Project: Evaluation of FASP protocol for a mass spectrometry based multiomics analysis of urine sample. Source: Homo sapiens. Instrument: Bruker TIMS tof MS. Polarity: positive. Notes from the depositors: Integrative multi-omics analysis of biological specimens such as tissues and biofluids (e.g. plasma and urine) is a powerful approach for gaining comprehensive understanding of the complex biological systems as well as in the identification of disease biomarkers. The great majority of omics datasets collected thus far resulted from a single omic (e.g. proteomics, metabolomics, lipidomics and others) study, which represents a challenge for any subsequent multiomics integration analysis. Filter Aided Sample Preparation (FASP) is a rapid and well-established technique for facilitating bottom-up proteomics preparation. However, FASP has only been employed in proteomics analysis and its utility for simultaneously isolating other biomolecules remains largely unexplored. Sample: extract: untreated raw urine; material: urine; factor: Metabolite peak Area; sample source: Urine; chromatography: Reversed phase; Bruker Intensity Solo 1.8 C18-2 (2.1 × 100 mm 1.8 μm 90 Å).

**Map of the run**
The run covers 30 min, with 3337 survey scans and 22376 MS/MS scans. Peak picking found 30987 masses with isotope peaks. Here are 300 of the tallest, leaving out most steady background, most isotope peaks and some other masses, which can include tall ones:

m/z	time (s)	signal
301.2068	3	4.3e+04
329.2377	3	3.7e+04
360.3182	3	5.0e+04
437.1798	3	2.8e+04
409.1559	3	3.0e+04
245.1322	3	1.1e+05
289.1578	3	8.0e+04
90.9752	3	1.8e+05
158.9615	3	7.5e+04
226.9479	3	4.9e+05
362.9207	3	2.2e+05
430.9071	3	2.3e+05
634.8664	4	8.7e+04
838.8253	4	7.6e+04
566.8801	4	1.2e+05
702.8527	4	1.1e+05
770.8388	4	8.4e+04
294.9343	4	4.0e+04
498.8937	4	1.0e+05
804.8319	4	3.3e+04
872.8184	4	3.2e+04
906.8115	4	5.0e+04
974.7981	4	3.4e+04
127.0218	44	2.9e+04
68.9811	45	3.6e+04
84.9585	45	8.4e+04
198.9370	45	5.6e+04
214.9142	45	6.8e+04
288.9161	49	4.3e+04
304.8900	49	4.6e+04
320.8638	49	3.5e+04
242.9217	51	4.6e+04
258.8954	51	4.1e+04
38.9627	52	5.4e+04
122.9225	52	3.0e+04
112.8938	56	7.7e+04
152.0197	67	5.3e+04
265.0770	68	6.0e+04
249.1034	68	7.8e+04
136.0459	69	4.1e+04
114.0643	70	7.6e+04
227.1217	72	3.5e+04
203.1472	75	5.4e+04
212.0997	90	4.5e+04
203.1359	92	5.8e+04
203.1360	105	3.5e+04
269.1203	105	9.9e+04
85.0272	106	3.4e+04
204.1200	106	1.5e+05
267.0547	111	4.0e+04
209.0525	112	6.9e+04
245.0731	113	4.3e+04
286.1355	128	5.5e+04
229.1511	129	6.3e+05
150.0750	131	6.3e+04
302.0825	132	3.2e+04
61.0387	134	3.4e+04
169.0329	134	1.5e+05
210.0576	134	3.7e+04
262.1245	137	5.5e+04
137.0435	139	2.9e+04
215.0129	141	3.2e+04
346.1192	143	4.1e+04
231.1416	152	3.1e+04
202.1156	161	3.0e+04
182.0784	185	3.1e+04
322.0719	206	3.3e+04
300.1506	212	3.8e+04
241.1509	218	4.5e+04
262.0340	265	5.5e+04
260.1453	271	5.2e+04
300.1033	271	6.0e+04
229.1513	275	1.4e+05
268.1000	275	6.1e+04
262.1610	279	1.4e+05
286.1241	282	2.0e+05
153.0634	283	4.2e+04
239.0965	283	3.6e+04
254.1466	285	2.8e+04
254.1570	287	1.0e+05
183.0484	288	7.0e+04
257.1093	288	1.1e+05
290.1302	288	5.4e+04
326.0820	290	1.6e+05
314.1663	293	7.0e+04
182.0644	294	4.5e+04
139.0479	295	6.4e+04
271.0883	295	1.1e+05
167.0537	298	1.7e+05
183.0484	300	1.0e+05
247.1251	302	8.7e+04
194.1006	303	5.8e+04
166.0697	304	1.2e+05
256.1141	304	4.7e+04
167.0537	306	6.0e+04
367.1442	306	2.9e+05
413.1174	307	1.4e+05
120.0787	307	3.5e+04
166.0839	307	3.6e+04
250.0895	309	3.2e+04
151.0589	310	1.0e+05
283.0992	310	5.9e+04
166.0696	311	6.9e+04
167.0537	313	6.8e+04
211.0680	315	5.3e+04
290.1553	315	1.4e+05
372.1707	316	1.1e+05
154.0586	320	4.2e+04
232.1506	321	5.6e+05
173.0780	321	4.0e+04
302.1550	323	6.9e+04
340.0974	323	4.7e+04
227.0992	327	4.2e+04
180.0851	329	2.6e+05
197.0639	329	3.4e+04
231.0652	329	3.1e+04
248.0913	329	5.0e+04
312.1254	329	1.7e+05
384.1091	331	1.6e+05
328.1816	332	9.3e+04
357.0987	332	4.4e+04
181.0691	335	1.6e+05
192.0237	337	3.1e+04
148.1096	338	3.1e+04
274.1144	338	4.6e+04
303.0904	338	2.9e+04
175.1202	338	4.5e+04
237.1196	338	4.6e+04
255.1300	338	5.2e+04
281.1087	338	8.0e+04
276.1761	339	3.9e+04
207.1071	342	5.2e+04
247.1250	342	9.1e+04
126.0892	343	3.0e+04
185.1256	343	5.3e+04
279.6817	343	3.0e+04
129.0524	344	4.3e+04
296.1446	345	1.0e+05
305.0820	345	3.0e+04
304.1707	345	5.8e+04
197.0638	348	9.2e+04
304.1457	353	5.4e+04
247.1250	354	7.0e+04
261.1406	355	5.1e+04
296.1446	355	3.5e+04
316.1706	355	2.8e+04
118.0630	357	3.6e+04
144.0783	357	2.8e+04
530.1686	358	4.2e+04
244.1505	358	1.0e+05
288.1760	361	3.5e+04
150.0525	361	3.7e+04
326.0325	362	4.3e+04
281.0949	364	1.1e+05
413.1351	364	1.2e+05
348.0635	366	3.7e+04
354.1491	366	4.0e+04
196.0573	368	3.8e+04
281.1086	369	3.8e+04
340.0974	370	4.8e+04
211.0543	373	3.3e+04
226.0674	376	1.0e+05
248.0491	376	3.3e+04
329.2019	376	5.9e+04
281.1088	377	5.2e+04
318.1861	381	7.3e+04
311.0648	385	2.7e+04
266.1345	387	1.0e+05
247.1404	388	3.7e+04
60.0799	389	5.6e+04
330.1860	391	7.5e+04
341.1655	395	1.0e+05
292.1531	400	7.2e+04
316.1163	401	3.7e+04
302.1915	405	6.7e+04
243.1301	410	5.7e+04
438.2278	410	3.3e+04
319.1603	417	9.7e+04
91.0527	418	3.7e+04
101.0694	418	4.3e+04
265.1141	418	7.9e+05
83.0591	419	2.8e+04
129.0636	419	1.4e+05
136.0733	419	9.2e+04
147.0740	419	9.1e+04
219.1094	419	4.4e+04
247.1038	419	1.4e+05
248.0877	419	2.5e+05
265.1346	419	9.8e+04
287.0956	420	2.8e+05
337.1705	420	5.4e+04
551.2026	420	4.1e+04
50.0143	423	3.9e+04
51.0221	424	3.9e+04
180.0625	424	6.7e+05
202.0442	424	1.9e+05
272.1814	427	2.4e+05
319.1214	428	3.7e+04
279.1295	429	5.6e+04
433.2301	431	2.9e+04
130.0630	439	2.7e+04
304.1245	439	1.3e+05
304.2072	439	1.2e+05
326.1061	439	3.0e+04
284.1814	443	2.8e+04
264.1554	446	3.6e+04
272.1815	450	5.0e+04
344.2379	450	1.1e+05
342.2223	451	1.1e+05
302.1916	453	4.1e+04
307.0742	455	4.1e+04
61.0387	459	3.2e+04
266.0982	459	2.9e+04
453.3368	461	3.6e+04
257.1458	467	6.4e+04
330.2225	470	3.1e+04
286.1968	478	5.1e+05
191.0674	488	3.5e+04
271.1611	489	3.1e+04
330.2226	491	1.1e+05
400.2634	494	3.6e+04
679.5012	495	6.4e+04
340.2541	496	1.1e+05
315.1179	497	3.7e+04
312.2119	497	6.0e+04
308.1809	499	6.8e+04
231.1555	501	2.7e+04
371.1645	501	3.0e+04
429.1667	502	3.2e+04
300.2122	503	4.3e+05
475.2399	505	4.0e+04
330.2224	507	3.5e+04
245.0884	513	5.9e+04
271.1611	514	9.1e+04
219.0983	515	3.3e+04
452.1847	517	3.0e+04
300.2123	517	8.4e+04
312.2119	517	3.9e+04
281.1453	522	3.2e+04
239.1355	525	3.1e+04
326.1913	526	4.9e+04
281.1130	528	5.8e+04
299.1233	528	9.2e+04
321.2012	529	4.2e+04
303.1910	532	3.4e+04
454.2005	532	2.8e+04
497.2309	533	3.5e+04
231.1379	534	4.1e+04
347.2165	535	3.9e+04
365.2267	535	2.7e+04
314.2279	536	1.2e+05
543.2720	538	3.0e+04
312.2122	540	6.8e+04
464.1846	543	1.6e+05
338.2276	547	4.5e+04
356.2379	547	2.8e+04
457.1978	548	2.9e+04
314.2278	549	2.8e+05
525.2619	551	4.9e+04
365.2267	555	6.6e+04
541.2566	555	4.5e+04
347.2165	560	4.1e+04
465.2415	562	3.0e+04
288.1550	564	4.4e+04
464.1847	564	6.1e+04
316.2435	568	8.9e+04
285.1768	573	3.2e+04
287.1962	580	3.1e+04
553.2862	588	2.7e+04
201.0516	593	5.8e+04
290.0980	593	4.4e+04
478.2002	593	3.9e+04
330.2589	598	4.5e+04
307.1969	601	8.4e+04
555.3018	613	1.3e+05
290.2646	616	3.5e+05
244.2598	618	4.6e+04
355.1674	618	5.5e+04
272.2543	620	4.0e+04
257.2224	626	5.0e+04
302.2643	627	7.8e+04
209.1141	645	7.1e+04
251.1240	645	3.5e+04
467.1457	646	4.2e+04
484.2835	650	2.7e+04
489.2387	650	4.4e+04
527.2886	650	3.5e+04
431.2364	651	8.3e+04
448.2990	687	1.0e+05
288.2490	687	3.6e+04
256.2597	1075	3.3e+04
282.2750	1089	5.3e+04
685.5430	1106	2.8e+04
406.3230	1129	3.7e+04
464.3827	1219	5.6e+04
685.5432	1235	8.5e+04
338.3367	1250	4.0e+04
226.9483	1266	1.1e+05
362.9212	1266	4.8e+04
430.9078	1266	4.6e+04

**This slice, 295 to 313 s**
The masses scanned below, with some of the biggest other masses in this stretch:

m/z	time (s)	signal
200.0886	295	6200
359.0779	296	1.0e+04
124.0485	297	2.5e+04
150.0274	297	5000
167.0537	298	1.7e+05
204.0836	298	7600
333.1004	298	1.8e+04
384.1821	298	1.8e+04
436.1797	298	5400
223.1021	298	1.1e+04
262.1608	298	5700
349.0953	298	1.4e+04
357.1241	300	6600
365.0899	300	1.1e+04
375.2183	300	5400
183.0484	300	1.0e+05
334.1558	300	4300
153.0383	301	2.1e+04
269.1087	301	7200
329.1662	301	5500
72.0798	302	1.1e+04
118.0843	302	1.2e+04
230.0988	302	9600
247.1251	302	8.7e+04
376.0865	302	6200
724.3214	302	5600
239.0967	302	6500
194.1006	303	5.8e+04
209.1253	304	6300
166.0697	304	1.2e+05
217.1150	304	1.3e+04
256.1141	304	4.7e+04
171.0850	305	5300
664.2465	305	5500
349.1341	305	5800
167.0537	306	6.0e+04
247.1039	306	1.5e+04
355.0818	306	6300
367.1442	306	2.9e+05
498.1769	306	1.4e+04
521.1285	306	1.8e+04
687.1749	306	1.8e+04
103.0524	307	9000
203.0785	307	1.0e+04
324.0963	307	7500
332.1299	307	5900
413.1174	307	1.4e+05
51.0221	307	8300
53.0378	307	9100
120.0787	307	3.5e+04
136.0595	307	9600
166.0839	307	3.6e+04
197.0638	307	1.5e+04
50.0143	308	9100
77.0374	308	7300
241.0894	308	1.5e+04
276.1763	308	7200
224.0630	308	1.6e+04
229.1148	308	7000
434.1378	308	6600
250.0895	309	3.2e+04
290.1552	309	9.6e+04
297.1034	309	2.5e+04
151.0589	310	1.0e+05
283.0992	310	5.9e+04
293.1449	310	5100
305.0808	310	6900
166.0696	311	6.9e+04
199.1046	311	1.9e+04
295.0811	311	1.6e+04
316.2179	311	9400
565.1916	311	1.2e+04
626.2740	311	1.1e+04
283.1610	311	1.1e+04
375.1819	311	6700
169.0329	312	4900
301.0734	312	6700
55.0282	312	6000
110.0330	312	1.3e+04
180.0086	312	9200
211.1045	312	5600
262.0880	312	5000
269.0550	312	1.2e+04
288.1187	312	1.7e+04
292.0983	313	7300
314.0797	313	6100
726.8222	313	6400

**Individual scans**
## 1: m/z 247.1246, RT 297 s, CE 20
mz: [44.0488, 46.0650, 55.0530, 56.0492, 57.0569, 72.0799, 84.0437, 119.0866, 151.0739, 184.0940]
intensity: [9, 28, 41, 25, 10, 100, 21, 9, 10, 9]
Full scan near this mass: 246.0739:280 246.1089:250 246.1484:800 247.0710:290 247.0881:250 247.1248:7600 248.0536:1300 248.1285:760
Tentatively gamma-glutamylvaline, CC(C)C(NC(=O)CCC(N)C(=O)O)C(=O)O (C10H18N2O5, [M+H]+). Likely class: Carboxylic acids and derivatives.
Structure candidates for C10H18N2O5 [M+H]+, most likely first: 65% gamma-glutamylvaline, CC(C)C(NC(=O)CCC(N)C(=O)O)C(=O)O | 35% not listed
Peak formulas, by exact mass: m/z 44.0488 C2H6N+ | m/z 46.0650 C2H8N+ | m/z 55.0530 C4H7+ | m/z 56.0492 C3H6N+ | m/z 72.0799 C4H10N+ | m/z 84.0437 C4H6NO+ | m/z 119.0866 C9H11+ | m/z 151.0739 C9H11O2+ | m/z 184.0940 C9H14NO3+ loss of CH5NO2

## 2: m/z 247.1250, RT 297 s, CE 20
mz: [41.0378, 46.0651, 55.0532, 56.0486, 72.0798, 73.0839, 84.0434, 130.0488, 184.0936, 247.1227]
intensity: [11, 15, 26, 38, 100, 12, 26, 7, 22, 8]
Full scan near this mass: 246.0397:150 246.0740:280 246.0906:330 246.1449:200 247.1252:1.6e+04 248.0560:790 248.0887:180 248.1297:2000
Tentatively gamma-glutamylvaline, CC(C)C(NC(=O)CCC(N)C(=O)O)C(=O)O (C10H18N2O5, [M+H]+). Likely class: Carboxylic acids and derivatives.
Structure candidates for C10H18N2O5 [M+H]+, most likely first: 68% gamma-glutamylvaline, CC(C)C(NC(=O)CCC(N)C(=O)O)C(=O)O | 32% not listed
Peak formulas, by exact mass: m/z 41.0378 C3H5+ | m/z 46.0651 C2H8N+ | m/z 55.0532 C4H7+ | m/z 56.0486 C3H6N+ | m/z 72.0798 C4H10N+ | m/z 84.0434 C4H6NO+ | m/z 130.0488 C5H8NO3+

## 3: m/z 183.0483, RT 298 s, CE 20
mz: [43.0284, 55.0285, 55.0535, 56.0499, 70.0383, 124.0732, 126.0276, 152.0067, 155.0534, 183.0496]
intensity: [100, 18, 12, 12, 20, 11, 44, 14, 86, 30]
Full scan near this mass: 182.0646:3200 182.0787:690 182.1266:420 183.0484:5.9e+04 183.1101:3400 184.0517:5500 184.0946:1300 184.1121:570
[M+H]+ of C6H6N4O3, probably 1-methyluric acid, Cn1c(=O)[nH]c2[nH]c(=O)[nH]c2c1=O. Likely class: Imidazopyrimidines.
Structure candidates for C6H6N4O3 [M+H]+, most likely first: 75% 1-methyluric acid, Cn1c(=O)[nH]c2[nH]c(=O)[nH]c2c1=O | 10% CN1C(=O)NC(=N)C(=NC=O)C1=O | 4% 2-methoxy-7,9-dihydro-1H-purine-6,8-dione, COc1nc2[nH]c(=O)[nH]c2c(=O)[nH]1 | 11% not listed
Peak formulas, by exact mass: m/z 55.0285 C2H3N2+ | m/z 55.0535 C4H7+ | m/z 56.0499 C3H6N+ | m/z 126.0276 C4H4N3O2+ loss of C2H3NO | m/z 183.0496 C6H7N4O3+ (precursor)

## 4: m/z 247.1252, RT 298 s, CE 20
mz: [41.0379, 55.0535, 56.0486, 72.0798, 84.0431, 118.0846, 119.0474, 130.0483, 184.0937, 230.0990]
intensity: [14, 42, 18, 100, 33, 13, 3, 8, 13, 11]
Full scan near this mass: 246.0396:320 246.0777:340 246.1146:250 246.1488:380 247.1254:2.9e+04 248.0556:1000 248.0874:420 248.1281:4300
Tentatively gamma-glutamylvaline, CC(C)C(NC(=O)CCC(N)C(=O)O)C(=O)O (C10H18N2O5, [M+H]+). Likely class: Carboxylic acids and derivatives.
Structure candidates for C10H18N2O5 [M+H]+, most likely first: 69% gamma-glutamylvaline, CC(C)C(NC(=O)CCC(N)C(=O)O)C(=O)O | 31% not listed
Peak formulas, by exact mass: m/z 41.0379 C3H5+ | m/z 55.0535 C4H7+ | m/z 56.0486 C3H6N+ | m/z 72.0798 C4H10N+ | m/z 84.0431 C4H6NO+ | m/z 118.0846 C5H12NO2+ | m/z 130.0483 C5H8NO3+ | m/z 184.0937 C9H14NO3+ loss of CH5NO2 | m/z 230.0990 C10H16NO5+ loss of NH3

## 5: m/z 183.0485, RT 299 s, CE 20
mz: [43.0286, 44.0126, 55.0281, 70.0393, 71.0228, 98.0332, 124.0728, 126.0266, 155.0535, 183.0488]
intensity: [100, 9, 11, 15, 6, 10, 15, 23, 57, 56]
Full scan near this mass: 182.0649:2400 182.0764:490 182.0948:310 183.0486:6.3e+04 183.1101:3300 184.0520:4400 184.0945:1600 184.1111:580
[M+H]+ of C6H6N4O3, probably 1-methyluric acid, Cn1c(=O)[nH]c2[nH]c(=O)[nH]c2c1=O. Likely class: Imidazopyrimidines.
Structure candidates for C6H6N4O3 [M+H]+, most likely first: 76% 1-methyluric acid, Cn1c(=O)[nH]c2[nH]c(=O)[nH]c2c1=O | 10% CN1C(=O)NC(=N)C(=NC=O)C1=O | 4% 2-methoxy-7,9-dihydro-1H-purine-6,8-dione, COc1nc2[nH]c(=O)[nH]c2c(=O)[nH]1 | 10% not listed
Peak formulas, by exact mass: m/z 44.0126 CH2NO+ | m/z 55.0281 C2H3N2+ | m/z 71.0228 C2H3N2O+ | m/z 98.0332 C3H4N3O+ loss of C3H3NO2 | m/z 183.0488 C6H7N4O3+ (precursor)

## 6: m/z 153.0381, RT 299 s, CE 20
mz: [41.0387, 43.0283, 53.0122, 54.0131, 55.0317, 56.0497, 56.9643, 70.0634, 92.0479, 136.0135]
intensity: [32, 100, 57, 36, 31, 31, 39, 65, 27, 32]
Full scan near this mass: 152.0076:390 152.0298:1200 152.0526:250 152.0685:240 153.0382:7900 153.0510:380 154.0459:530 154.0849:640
The ion is C5H5N4O2+. This scan alone may not settle the call. Some main peaks are unassigned, so the spectrum may be mixed.

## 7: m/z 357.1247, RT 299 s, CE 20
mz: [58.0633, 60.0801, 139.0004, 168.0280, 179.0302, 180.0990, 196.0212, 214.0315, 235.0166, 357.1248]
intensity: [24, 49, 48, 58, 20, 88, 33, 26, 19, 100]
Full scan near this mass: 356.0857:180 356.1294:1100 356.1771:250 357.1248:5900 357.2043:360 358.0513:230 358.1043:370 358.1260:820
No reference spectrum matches. Ranked ion formulas (unconfirmed): C13H22N2NaO8+ 0.23. Small ions: 60.0801 C3H10N+, 58.0633 C3H8N+.

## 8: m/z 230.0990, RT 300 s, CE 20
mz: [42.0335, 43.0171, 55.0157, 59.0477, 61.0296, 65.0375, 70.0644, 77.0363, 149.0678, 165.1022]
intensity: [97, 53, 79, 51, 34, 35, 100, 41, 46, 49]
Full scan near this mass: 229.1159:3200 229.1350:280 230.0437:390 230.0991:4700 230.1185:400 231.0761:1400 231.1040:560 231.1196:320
Appears at about the same time as scan 1, and the two masses fit one molecule, C10H18N2O5, as [M+H]+ there and [M+H-NH3]+ here. The ion is then C10H16NO5+.
Peak formulas, by exact mass: m/z 42.0335 C2H4N+ | m/z 43.0171 C2H3O+ | m/z 55.0157 C3H3O+ | m/z 59.0477 C3H7O+ | m/z 61.0296 C2H5O2+ | m/z 65.0375 C5H5+ | m/z 70.0644 C4H8N+ | m/z 77.0363 C6H5+

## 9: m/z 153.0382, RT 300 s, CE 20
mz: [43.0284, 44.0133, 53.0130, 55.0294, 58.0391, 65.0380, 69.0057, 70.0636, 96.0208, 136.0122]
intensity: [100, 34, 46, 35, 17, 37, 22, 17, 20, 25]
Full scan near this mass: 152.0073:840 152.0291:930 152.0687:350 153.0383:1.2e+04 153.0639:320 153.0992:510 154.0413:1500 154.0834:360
Best ion formula, uncertain: C5H5N4O2+. This scan alone may not settle the call.
Peak formulas, by exact mass: m/z 44.0133 CH2NO+ | m/z 53.0130 C2HN2+ | m/z 55.0294 C2H3N2+ loss of C3H2N2O2

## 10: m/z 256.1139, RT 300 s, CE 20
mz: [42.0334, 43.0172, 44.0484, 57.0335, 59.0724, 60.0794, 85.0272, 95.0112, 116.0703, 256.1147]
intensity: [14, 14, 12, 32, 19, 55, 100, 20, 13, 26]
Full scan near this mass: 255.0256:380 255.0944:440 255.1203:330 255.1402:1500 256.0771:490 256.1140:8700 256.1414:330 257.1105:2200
Best ion formula, uncertain: C12H18NO5+. This scan alone may not settle the call.
Structure candidates for C12H17NO5 [M+H]+, most likely first: 42% 2-furoylcarnitine, C[N+](C)(C)CC(CC(=O)[O-])OC(=O)c1ccco1 | 58% not listed
Peak formulas, by exact mass: m/z 42.0334 C2H4N+ | m/z 43.0172 C2H3O+ | m/z 44.0484 C2H6N+ | m/z 57.0335 C3H5O+ | m/z 60.0794 C3H10N+ | m/z 85.0272 C4H5O2+ | m/z 95.0112 C5H3O2+ | m/z 116.0703 C5H10NO2+ | m/z 256.1147 C12H18NO5+ (precursor)

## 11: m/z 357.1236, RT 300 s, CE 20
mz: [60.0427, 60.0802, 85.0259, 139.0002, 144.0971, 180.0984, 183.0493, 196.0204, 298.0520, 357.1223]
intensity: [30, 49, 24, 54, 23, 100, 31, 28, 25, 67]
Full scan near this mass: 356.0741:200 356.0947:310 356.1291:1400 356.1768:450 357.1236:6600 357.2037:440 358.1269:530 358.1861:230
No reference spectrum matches. Formula: undetermined. Precursor loses C3H9N to 298.0520. Small ions: 60.0802 C3H10N+, 60.0427 C2H6NO+.

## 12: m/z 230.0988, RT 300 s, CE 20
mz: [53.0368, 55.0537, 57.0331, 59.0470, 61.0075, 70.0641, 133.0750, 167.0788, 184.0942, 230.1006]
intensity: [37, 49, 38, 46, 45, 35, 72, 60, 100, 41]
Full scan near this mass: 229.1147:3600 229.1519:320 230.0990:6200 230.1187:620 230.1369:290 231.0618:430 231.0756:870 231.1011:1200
Elutes with scan 1, and the two masses fit one molecule, C10H18N2O5, as [M+H]+ there and [M+H-NH3]+ here. So this ion is probably C10H16NO5+.
Peak formulas, by exact mass: m/z 53.0368 C4H5+ | m/z 55.0537 C4H7+ | m/z 57.0331 C3H5O+ | m/z 59.0470 C3H7O+ | m/z 70.0641 C4H8N+ | m/z 184.0942 C9H14NO3+ loss of CH2O2 | m/z 230.1006 C10H16NO5+ (precursor)

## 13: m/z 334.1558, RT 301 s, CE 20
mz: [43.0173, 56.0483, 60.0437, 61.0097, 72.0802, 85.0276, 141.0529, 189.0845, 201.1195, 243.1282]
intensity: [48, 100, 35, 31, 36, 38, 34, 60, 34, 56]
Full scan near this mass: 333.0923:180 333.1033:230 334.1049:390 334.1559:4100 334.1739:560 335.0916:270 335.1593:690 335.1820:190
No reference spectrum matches. Formula: undetermined. Small ions: 72.0802 C4H10N+, 60.0437 C2H6NO+, 56.0483 C3H6N+, 43.0173 C2H3O+.

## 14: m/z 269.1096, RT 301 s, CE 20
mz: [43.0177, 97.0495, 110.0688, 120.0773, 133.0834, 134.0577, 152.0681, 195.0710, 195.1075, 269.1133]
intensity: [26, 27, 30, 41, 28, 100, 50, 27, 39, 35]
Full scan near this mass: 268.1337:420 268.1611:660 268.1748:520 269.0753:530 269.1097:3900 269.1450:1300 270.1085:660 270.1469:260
Elutes with scan 1, and together they fit one molecule, C10H18N2O5, as [M+H]+ there and [M+Na]+ here. Tentatively gamma-glutamylvaline, CC(C)C(NC(=O)CCC(N)C(=O)O)C(=O)O (C10H18N2O5, [M+Na]+). Likely class: Carboxylic acids and derivatives. Another ion of the same compound would help confirm this.
Peak formulas, by exact mass: m/z 43.0177 C2H3O+ | m/z 120.0773 C6H11NNa+ | m/z 133.0834 C6H13O3+ | m/z 195.0710 C7H12N2NaO3+ loss of C3H6O2 | m/z 195.1075 C8H16N2NaO2+ loss of C2H2O3

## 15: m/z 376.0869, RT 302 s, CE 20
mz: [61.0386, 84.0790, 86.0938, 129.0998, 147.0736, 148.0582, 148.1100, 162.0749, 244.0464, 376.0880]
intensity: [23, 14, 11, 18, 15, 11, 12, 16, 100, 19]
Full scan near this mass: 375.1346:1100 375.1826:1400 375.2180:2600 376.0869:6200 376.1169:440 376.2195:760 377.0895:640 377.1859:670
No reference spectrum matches. Formula: undetermined. Precursor loses C5H8O4 to 244.0464. Small ions: 84.0790 C5H10N+.

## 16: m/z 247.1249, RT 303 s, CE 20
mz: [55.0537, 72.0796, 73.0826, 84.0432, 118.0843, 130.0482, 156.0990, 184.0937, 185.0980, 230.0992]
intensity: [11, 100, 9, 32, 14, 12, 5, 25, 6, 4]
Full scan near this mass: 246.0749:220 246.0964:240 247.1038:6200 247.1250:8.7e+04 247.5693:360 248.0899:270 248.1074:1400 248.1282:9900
Tentatively gamma-glutamylvaline, CC(C)C(NC(=O)CCC(N)C(=O)O)C(=O)O (C10H18N2O5, [M+H]+). Likely class: Carboxylic acids and derivatives.
Structure candidates for C10H18N2O5 [M+H]+, most likely first: 70% gamma-glutamylvaline, CC(C)C(NC(=O)CCC(N)C(=O)O)C(=O)O | 4% 2-amino-5-[[(1S)-1-carboxybutyl]amino]-5-oxopentanoic acid, CCCC(NC(=O)CCC(N)C(=O)O)C(=O)O | 26% not listed
Peak formulas, by exact mass: m/z 55.0537 C4H7+ | m/z 72.0796 C4H10N+ | m/z 84.0432 C4H6NO+ | m/z 118.0843 C5H12NO2+ | m/z 130.0482 C5H8NO3+

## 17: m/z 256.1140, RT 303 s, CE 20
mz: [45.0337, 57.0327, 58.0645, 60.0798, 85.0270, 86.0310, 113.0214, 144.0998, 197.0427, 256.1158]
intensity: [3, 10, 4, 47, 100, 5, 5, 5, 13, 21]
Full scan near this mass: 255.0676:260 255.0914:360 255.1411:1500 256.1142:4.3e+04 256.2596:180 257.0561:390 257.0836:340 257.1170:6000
Tentatively 2-furoylcarnitine, C[N+](C)(C)CC(CC(=O)[O-])OC(=O)c1ccco1 (C12H17NO5, [M+H]+).
Structure candidates for C12H17NO5 [M+H]+, most likely first: 51% 2-furoylcarnitine, C[N+](C)(C)CC(CC(=O)[O-])OC(=O)c1ccco1 | 49% not listed
Peak formulas, by exact mass: m/z 57.0327 C3H5O+ | m/z 58.0645 C3H8N+ | m/z 60.0798 C3H10N+ | m/z 85.0270 C4H5O2+ | m/z 113.0214 C5H5O3+ | m/z 144.0998 C7H14NO2+ | m/z 197.0427 C9H9O5+ loss of C3H9N | m/z 256.1158 C12H18NO5+ (precursor)

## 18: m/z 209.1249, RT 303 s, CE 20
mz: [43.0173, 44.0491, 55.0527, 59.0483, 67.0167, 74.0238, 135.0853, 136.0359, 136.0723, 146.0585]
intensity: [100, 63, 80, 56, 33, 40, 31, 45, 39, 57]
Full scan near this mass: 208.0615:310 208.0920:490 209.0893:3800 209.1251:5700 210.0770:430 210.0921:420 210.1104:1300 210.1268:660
Best ion formula, uncertain: C11H17N2O2+. This scan alone may not settle the call.
Peak formulas, by exact mass: m/z 43.0173 C2H3O+ | m/z 44.0491 C2H6N+ | m/z 55.0527 C4H7+ | m/z 59.0483 C3H7O+ | m/z 67.0167 C4H3O+ | m/z 74.0238 C2H4NO2+ | m/z 146.0585 C9H8NO+

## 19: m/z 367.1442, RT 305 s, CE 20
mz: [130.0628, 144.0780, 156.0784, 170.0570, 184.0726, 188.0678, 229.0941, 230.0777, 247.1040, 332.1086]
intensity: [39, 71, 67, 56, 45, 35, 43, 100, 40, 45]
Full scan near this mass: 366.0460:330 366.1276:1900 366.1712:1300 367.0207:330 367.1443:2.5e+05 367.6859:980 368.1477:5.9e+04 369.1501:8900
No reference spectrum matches. Ranked ion formulas (unconfirmed): C17H23N2O7+ 0.16; C16H23N4O4S+ 0.12. Precursor loses H2O + NH3 to 332.1086.

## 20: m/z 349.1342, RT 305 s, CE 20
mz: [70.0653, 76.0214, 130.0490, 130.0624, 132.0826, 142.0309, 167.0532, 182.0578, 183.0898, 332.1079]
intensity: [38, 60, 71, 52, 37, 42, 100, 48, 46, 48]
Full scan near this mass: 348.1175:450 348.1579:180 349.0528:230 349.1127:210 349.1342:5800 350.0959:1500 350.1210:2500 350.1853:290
Best ion formula, uncertain: C17H21N2O6+. Another ion of the same compound would help confirm this.
Peak formulas, by exact mass: m/z 70.0653 C4H8N+ | m/z 130.0490 C5H8NO3+ | m/z 167.0532 C5H11O6+ | m/z 182.0578 C12H8NO+ | m/z 183.0898 C12H11N2+ | m/z 332.1079 C17H18NO6+ loss of NH3

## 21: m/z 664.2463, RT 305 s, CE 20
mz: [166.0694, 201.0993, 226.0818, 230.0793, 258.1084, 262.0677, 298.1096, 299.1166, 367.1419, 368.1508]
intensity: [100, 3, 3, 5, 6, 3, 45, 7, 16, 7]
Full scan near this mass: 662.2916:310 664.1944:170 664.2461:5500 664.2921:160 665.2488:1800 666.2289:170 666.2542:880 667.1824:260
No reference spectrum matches. Ranked ion formulas (unconfirmed): C32H43NO12P+ 0.11.

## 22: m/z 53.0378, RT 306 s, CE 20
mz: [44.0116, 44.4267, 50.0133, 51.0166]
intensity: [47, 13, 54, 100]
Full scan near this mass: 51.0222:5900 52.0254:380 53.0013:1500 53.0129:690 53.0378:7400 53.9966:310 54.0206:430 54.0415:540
The ion is C4H5+. Possibly formed in the source.

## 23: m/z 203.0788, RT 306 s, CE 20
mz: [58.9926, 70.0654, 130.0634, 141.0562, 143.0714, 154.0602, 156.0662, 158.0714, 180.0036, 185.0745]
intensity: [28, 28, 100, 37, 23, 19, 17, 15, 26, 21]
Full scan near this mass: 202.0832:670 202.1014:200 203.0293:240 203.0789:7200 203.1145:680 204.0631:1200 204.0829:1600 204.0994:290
Best ion formula, uncertain: C9H12N2NaO2+. Another ion of the same compound would help confirm this.
Peak formulas, by exact mass: m/z 70.0654 C4H8N+

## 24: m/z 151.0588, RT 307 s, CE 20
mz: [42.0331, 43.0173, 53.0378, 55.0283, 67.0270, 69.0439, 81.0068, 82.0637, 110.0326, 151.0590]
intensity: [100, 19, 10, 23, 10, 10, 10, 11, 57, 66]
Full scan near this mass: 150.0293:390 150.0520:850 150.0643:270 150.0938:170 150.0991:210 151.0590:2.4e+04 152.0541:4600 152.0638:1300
The ion is C6H7N4O+. This scan alone may not settle the call.
Peak formulas, by exact mass: m/z 42.0331 C2H4N+ | m/z 43.0173 C2H3O+ | m/z 53.0378 C4H5+ loss of C2H2N4O | m/z 55.0283 C2H3N2+ loss of C4H4N2O | m/z 67.0270 C3H3N2+ loss of C3H4N2O | m/z 69.0439 C3H5N2+ loss of C3H2N2O | m/z 81.0068 C3HN2O+ loss of C3H6N2 | m/z 110.0326 C4H4N3O+ loss of C2H3N | m/z 151.0590 C6H7N4O+ (precursor)

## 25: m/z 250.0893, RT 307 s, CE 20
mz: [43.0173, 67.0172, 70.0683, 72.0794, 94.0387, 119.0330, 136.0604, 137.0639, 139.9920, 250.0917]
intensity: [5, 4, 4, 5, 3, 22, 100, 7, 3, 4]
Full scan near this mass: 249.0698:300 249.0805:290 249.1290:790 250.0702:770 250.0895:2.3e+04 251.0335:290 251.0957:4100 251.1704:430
Best ion formula, uncertain: C10H12N5O3+.
Peak formulas, by exact mass: m/z 43.0173 C2H3O+ | m/z 119.0330 C5H3N4+ | m/z 136.0604 C5H6N5+ | m/z 250.0917 C10H12N5O3+ (precursor)

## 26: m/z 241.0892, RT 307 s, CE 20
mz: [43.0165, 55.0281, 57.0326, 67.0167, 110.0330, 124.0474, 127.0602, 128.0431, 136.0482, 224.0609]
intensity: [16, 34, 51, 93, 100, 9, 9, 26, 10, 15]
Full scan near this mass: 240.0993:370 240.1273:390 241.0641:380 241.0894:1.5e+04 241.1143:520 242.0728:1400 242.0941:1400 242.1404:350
Best ion formula, uncertain: C9H13N4O4+. This scan alone may not settle the call.
Peak formulas, by exact mass: m/z 43.0165 C2H3O+ | m/z 55.0281 C2H3N2+ | m/z 57.0326 C3H5O+ | m/z 67.0167 C4H3O+ | m/z 110.0330 C4H4N3O+ | m/z 127.0602 C4H7N4O+ | m/z 128.0431 C4H6N3O2+ | m/z 136.0482 C6H6N3O+

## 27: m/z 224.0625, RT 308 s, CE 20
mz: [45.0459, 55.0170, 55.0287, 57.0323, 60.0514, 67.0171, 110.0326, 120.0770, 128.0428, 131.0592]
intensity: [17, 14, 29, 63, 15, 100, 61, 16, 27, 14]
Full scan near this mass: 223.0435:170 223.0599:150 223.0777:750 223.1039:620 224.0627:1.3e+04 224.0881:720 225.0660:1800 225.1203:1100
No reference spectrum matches. Formula: undetermined. Small ions: 110.0326 C4H4N3O+, 57.0323 C3H5O+, 55.0287 C2H3N2+, 55.0170 C3H3O+.

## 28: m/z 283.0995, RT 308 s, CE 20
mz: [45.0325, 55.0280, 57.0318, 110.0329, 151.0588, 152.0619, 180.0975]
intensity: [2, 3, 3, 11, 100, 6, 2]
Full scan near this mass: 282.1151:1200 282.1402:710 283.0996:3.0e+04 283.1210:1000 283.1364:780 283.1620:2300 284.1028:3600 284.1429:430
Tentatively 1-Methylinosine, Cn1cnc2c(ncn2C2OC(CO)C(O)C2O)c1=O (C11H14N4O5, [M+H]+). Likely class: Purine nucleosides.
Structure candidates for C11H14N4O5 [M+H]+, most likely first: 52% 1-Methylinosine, Cn1cnc2c(ncn2C2OC(CO)C(O)C2O)c1=O | 10% 6-O-methylinosine, COc1ncnc2c1ncn2C1OC(CO)C(O)C1O | 38% not listed
Peak formulas, by exact mass: m/z 110.0329 C4H4N3O+

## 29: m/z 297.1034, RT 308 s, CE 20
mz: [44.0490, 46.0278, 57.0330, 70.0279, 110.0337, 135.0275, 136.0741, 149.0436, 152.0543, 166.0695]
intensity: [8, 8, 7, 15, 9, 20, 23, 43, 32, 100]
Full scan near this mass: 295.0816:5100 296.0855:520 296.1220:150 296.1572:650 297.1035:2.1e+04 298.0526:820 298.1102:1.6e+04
Best ion formula, uncertain: C13H17N2O6+.
Structure candidates for C13H16N2O6 [M+H]+, most likely first: 21% NC(CC(=O)NC(Cc1ccc(O)cc1)C(=O)O)C(=O)O | 16% Aspartyltyrosine, NC(CC(=O)O)C(=O)NC(Cc1ccc(O)cc1)C(=O)O | 63% not listed
Peak formulas, by exact mass: m/z 44.0490 C2H6N+ | m/z 46.0278 CH4NO+ | m/z 57.0330 C3H5O+ | m/z 70.0279 C3H4NO+ | m/z 135.0275 C4H7O5+ | m/z 136.0741 C8H10NO+ | m/z 149.0436 C5H9O5+ | m/z 152.0543 C4H10NO5+ | m/z 166.0695 C5H12NO5+

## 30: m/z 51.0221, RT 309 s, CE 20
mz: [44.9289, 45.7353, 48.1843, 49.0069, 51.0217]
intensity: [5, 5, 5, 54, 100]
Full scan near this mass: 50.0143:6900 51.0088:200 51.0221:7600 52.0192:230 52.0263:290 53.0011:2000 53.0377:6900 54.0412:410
The ion is C4H3+. Possibly formed in the source.

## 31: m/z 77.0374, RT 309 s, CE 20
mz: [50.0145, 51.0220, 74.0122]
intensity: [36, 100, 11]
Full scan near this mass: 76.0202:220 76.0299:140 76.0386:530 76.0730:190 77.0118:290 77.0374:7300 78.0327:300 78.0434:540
The ion is C6H5+. This scan alone may not settle the call.
Peak formulas, by exact mass: m/z 51.0220 C4H3+ loss of C2H2

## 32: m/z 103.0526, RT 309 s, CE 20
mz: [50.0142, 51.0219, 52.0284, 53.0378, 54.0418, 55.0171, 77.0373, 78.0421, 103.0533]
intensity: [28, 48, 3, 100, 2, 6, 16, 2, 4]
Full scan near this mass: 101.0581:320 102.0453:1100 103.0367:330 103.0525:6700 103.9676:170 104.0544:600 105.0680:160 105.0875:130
Best ion formula, uncertain: C8H7+.
Peak formulas, by exact mass: m/z 51.0219 C4H3+ loss of C4H4 | m/z 53.0378 C4H5+ loss of C4H2 | m/z 77.0373 C6H5+ loss of C2H2 | m/z 103.0533 C8H7+ (precursor)

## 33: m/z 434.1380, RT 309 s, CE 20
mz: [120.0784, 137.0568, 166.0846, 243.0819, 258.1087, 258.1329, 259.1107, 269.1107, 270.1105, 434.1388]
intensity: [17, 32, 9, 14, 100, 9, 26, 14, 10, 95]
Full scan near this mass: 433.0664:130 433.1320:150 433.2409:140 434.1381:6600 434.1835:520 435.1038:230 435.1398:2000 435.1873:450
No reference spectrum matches. Ranked ion formulas (unconfirmed): C16H24N3O11+ 0.20. Precursor loses C6H8O6 to 258.1087.

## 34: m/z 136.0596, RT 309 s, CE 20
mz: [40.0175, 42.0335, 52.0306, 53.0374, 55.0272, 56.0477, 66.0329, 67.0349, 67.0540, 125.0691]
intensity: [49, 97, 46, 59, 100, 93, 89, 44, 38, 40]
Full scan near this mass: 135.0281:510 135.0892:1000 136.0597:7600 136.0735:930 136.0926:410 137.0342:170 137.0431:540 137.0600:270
Best ion formula, uncertain: C5H6N5+. This scan alone may not settle the call.
Peak formulas, by exact mass: m/z 40.0175 C2H2N+ loss of C3H4N4 | m/z 42.0335 C2H4N+ loss of C3H2N4 | m/z 55.0272 C2H3N2+ loss of C3H3N3

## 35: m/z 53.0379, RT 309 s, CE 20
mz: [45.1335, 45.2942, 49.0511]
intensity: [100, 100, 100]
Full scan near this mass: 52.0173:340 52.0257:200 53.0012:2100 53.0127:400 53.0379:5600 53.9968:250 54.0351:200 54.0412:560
Elutes with scan 32, which has this ion among its fragments, so it may be a piece formed before the scan. Going by this scan only: The ion is C4H5+. Possibly formed in the source.

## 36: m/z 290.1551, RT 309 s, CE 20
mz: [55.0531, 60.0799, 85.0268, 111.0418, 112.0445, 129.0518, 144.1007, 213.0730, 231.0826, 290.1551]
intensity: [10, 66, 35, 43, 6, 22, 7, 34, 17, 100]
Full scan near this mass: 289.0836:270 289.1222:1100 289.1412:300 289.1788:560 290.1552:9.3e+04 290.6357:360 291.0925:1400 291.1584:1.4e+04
Tentatively the lipid CAR 6:1;O2 (C13H23NO6, [M+H]+).
Peak formulas, by exact mass: m/z 55.0531 C4H7+ | m/z 60.0799 C3H10N+ | m/z 85.0268 C4H5O2+ | m/z 111.0418 C6H7O2+ | m/z 144.1007 C7H14NO2+ | m/z 213.0730 C10H13O5+ | m/z 231.0826 C10H15O6+ loss of C3H9N | m/z 290.1551 C13H24NO6+ (precursor)

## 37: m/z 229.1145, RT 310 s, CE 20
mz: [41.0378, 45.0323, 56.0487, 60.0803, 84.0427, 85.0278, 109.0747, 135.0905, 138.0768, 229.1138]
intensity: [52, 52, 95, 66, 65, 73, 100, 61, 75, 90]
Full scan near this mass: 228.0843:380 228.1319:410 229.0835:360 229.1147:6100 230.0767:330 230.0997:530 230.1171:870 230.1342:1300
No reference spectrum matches. Ranked ion formulas (unconfirmed): C10H17N2O4+ 0.77. The first would be C10H16N2O4 as [M+H]+. If C10H17N2O4+: assigned ions: 138.0768 C4H12NO4+, 135.0905 C8H11N2+, 109.0747 C6H9N2+, 85.0278 C4H5O2+, 84.0427 C4H6NO+, 60.0803 C3H10N+, 56.0487 C3H6N+, 45.0323 C2H5O+, 41.0378 C3H5+.

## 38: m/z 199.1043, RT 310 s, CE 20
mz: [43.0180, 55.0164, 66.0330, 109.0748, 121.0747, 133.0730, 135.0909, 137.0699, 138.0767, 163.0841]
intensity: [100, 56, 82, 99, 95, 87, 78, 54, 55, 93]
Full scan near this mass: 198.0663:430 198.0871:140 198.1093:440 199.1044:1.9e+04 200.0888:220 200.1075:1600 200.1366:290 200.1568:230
Ion C9H15N2O3+, likely [M+H]+ of C9H14N2O3; structure open. Likely class: Diazines.
Structure candidates for C9H14N2O3 [M+H]+, most likely first: 28% 2-Methyl-3-(2',3',4'-trihydroxybutyl)pyrazine, Cc1nccnc1CC(O)C(O)CO | 14% 4-(6-methylpyrazin-2-yl)butane-1,2,3-triol, Cc1cncc(CC(O)C(O)CO)n1 | 58% not listed
Peak formulas, by exact mass: m/z 43.0180 C2H3O+ | m/z 55.0164 C3H3O+ | m/z 66.0330 C4H4N+ | m/z 109.0748 C6H9N2+ loss of C3H6O3 | m/z 121.0747 C7H9N2+ loss of C2H6O3 | m/z 135.0909 C8H11N2+ loss of CH2O2 + H2O | m/z 137.0699 C7H9N2O+ loss of C2H6O2 | m/z 163.0841 C9H11N2O+ loss of 2 H2O

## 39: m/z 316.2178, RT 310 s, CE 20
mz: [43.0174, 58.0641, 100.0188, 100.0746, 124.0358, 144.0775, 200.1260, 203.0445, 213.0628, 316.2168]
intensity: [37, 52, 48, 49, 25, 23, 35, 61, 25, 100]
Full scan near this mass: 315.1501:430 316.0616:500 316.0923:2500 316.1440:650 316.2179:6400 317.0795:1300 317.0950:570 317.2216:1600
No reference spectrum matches. Formula: undetermined. Small ions: 58.0641 C3H8N+, 43.0174 C2H3O+.

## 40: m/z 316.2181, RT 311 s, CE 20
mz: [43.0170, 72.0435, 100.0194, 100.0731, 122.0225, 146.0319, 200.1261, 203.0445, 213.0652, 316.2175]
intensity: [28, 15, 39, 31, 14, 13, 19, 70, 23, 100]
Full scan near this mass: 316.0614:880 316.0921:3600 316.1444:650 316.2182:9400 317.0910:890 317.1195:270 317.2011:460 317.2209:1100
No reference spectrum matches. Formula: undetermined. Small ions: 72.0435 C3H6NO+, 43.0170 C2H3O+.

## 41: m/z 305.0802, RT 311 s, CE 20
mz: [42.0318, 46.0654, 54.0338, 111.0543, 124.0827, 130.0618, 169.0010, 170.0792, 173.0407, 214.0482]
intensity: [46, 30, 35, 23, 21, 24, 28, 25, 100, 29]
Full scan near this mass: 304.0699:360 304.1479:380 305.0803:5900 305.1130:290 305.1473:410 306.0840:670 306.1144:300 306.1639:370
Elutes with scan 28, and together they fit one molecule, C11H14N4O5, as [M+H]+ there and [M+Na]+ here. So this ion is probably C11H14N4NaO5+.
Peak formulas, by exact mass: m/z 42.0318 C2H4N+ | m/z 46.0654 C2H8N+ | m/z 54.0338 C3H4N+ | m/z 111.0543 C5H7N2O+ | m/z 214.0482 C10H9NNaO3+ loss of CH5N3O2

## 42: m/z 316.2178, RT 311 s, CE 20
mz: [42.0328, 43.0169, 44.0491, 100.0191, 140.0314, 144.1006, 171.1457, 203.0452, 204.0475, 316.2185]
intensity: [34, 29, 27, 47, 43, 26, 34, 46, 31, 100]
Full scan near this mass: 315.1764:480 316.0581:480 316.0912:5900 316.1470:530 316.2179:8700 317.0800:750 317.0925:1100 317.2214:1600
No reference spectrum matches. Formula: undetermined. Small ions: 44.0491 C2H6N+, 43.0169 C2H3O+, 42.0328 C2H4N+.

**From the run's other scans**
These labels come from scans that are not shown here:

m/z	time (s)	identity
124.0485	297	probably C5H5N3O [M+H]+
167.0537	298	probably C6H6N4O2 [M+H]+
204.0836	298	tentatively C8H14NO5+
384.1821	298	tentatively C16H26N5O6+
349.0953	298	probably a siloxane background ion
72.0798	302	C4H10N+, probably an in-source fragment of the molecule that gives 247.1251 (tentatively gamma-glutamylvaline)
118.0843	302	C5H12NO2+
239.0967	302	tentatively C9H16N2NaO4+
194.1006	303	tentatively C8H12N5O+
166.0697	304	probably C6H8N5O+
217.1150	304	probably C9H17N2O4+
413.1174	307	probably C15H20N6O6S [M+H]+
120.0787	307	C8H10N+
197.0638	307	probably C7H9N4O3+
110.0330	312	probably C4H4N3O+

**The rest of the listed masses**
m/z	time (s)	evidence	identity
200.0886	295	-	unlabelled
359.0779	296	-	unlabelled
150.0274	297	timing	probably [M+H-NH3]+ of the molecule that gives 167.0537 (C6H6N4O2)
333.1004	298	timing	probably [2M+H]+ of the molecule that gives 167.0537 (C6H6N4O2)
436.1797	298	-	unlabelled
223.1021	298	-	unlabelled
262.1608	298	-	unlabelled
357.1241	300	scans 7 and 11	unlabelled
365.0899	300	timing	probably [2M+H]+ of the molecule that gives 183.0484 (likely 1-methyluric acid)
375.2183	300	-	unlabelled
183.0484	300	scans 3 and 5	likely 1-methyluric acid, C6H6N4O3 [M+H]+
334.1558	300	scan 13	unlabelled
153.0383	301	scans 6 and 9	probably C5H5N4O2+ (the spectrum may be mixed)
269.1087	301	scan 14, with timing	probably [M+Na]+ of the molecule that gives 247.1251 (tentatively gamma-glutamylvaline)
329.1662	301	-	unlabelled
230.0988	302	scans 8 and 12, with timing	probably [M+H-NH3]+ of the molecule that gives 247.1251 (tentatively gamma-glutamylvaline)
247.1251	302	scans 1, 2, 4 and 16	tentatively gamma-glutamylvaline, C10H18N2O5 [M+H]+
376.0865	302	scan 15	unlabelled
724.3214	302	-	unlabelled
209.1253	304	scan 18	tentatively C11H17N2O2+
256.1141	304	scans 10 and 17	tentatively 2-furoylcarnitine, C12H17NO5 [M+H]+
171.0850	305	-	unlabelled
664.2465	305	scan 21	unlabelled
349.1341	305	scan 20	tentatively C17H21N2O6+
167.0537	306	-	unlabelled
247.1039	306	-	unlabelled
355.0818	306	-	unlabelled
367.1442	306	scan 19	unlabelled
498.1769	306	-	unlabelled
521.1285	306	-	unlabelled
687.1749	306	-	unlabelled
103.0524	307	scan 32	tentatively C8H7+
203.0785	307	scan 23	tentatively C9H12N2NaO2+
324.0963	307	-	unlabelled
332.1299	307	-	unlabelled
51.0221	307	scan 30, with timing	C4H3+, probably an in-source fragment of the molecule that gives 103.0524 (tentatively C8H7+)
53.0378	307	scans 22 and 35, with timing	C4H5+, probably an in-source fragment of the molecule that gives 136.0595 (tentatively C5H6N5+)
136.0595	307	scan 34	tentatively C5H6N5+
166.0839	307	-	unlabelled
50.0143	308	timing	probably an in-source fragment of the molecule that gives 103.0524 (tentatively C8H7+)
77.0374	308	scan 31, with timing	C6H5+, probably an in-source fragment of the molecule that gives 103.0524 (tentatively C8H7+)
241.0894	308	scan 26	tentatively C9H13N4O4+
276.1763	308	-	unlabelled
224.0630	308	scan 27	unlabelled
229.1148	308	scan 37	unlabelled
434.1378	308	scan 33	unlabelled
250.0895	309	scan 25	tentatively C10H12N5O3+
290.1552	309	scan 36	tentatively CAR 6:1;O2, C13H23NO6 [M+H]+
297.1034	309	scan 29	tentatively C13H17N2O6+
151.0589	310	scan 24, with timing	C6H7N4O+, probably an in-source fragment of the molecule that gives 283.0992 (tentatively 1-Methylinosine)
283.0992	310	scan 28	tentatively 1-Methylinosine, C11H14N4O5 [M+H]+
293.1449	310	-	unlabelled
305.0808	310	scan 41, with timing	probably [M+Na]+ of the molecule that gives 283.0992 (tentatively 1-Methylinosine)
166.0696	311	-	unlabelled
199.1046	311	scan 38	probably C9H14N2O3 [M+H]+
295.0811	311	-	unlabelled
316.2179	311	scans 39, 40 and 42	unlabelled
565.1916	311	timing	probably [2M+H]+ of the molecule that gives 283.0992 (tentatively 1-Methylinosine)
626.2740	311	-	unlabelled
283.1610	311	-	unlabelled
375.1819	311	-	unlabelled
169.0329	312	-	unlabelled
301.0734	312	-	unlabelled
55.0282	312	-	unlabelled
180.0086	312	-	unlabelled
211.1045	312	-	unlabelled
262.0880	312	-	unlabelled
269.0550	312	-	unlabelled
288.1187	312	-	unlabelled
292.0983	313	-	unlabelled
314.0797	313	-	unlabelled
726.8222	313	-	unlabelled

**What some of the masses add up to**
- At 298 s, 3 masses probably come from one molecule, C6H6N4O2: 167.0537 [M+H]+, 333.1004 [2M+H]+ and 150.0274 [M+H-NH3]+.
- At 300 s, 2 masses probably come from one molecule, likely 1-methyluric acid (C6H6N4O3): 183.0484 [M+H]+ and 365.0899 [2M+H]+.
- At 302 s, 4 masses probably come from one molecule, tentatively gamma-glutamylvaline (C10H18N2O5): 247.1251 [M+H]+, 269.1087 [M+Na]+, 230.0988 [M+H-NH3]+ and 72.0798 fragment.
- At 310 s, 4 masses probably come from one molecule, tentatively 1-Methylinosine (C11H14N4O5): 283.0992 [M+H]+, 305.0808 [M+Na]+, 565.1916 [2M+H]+ and 151.0589 fragment.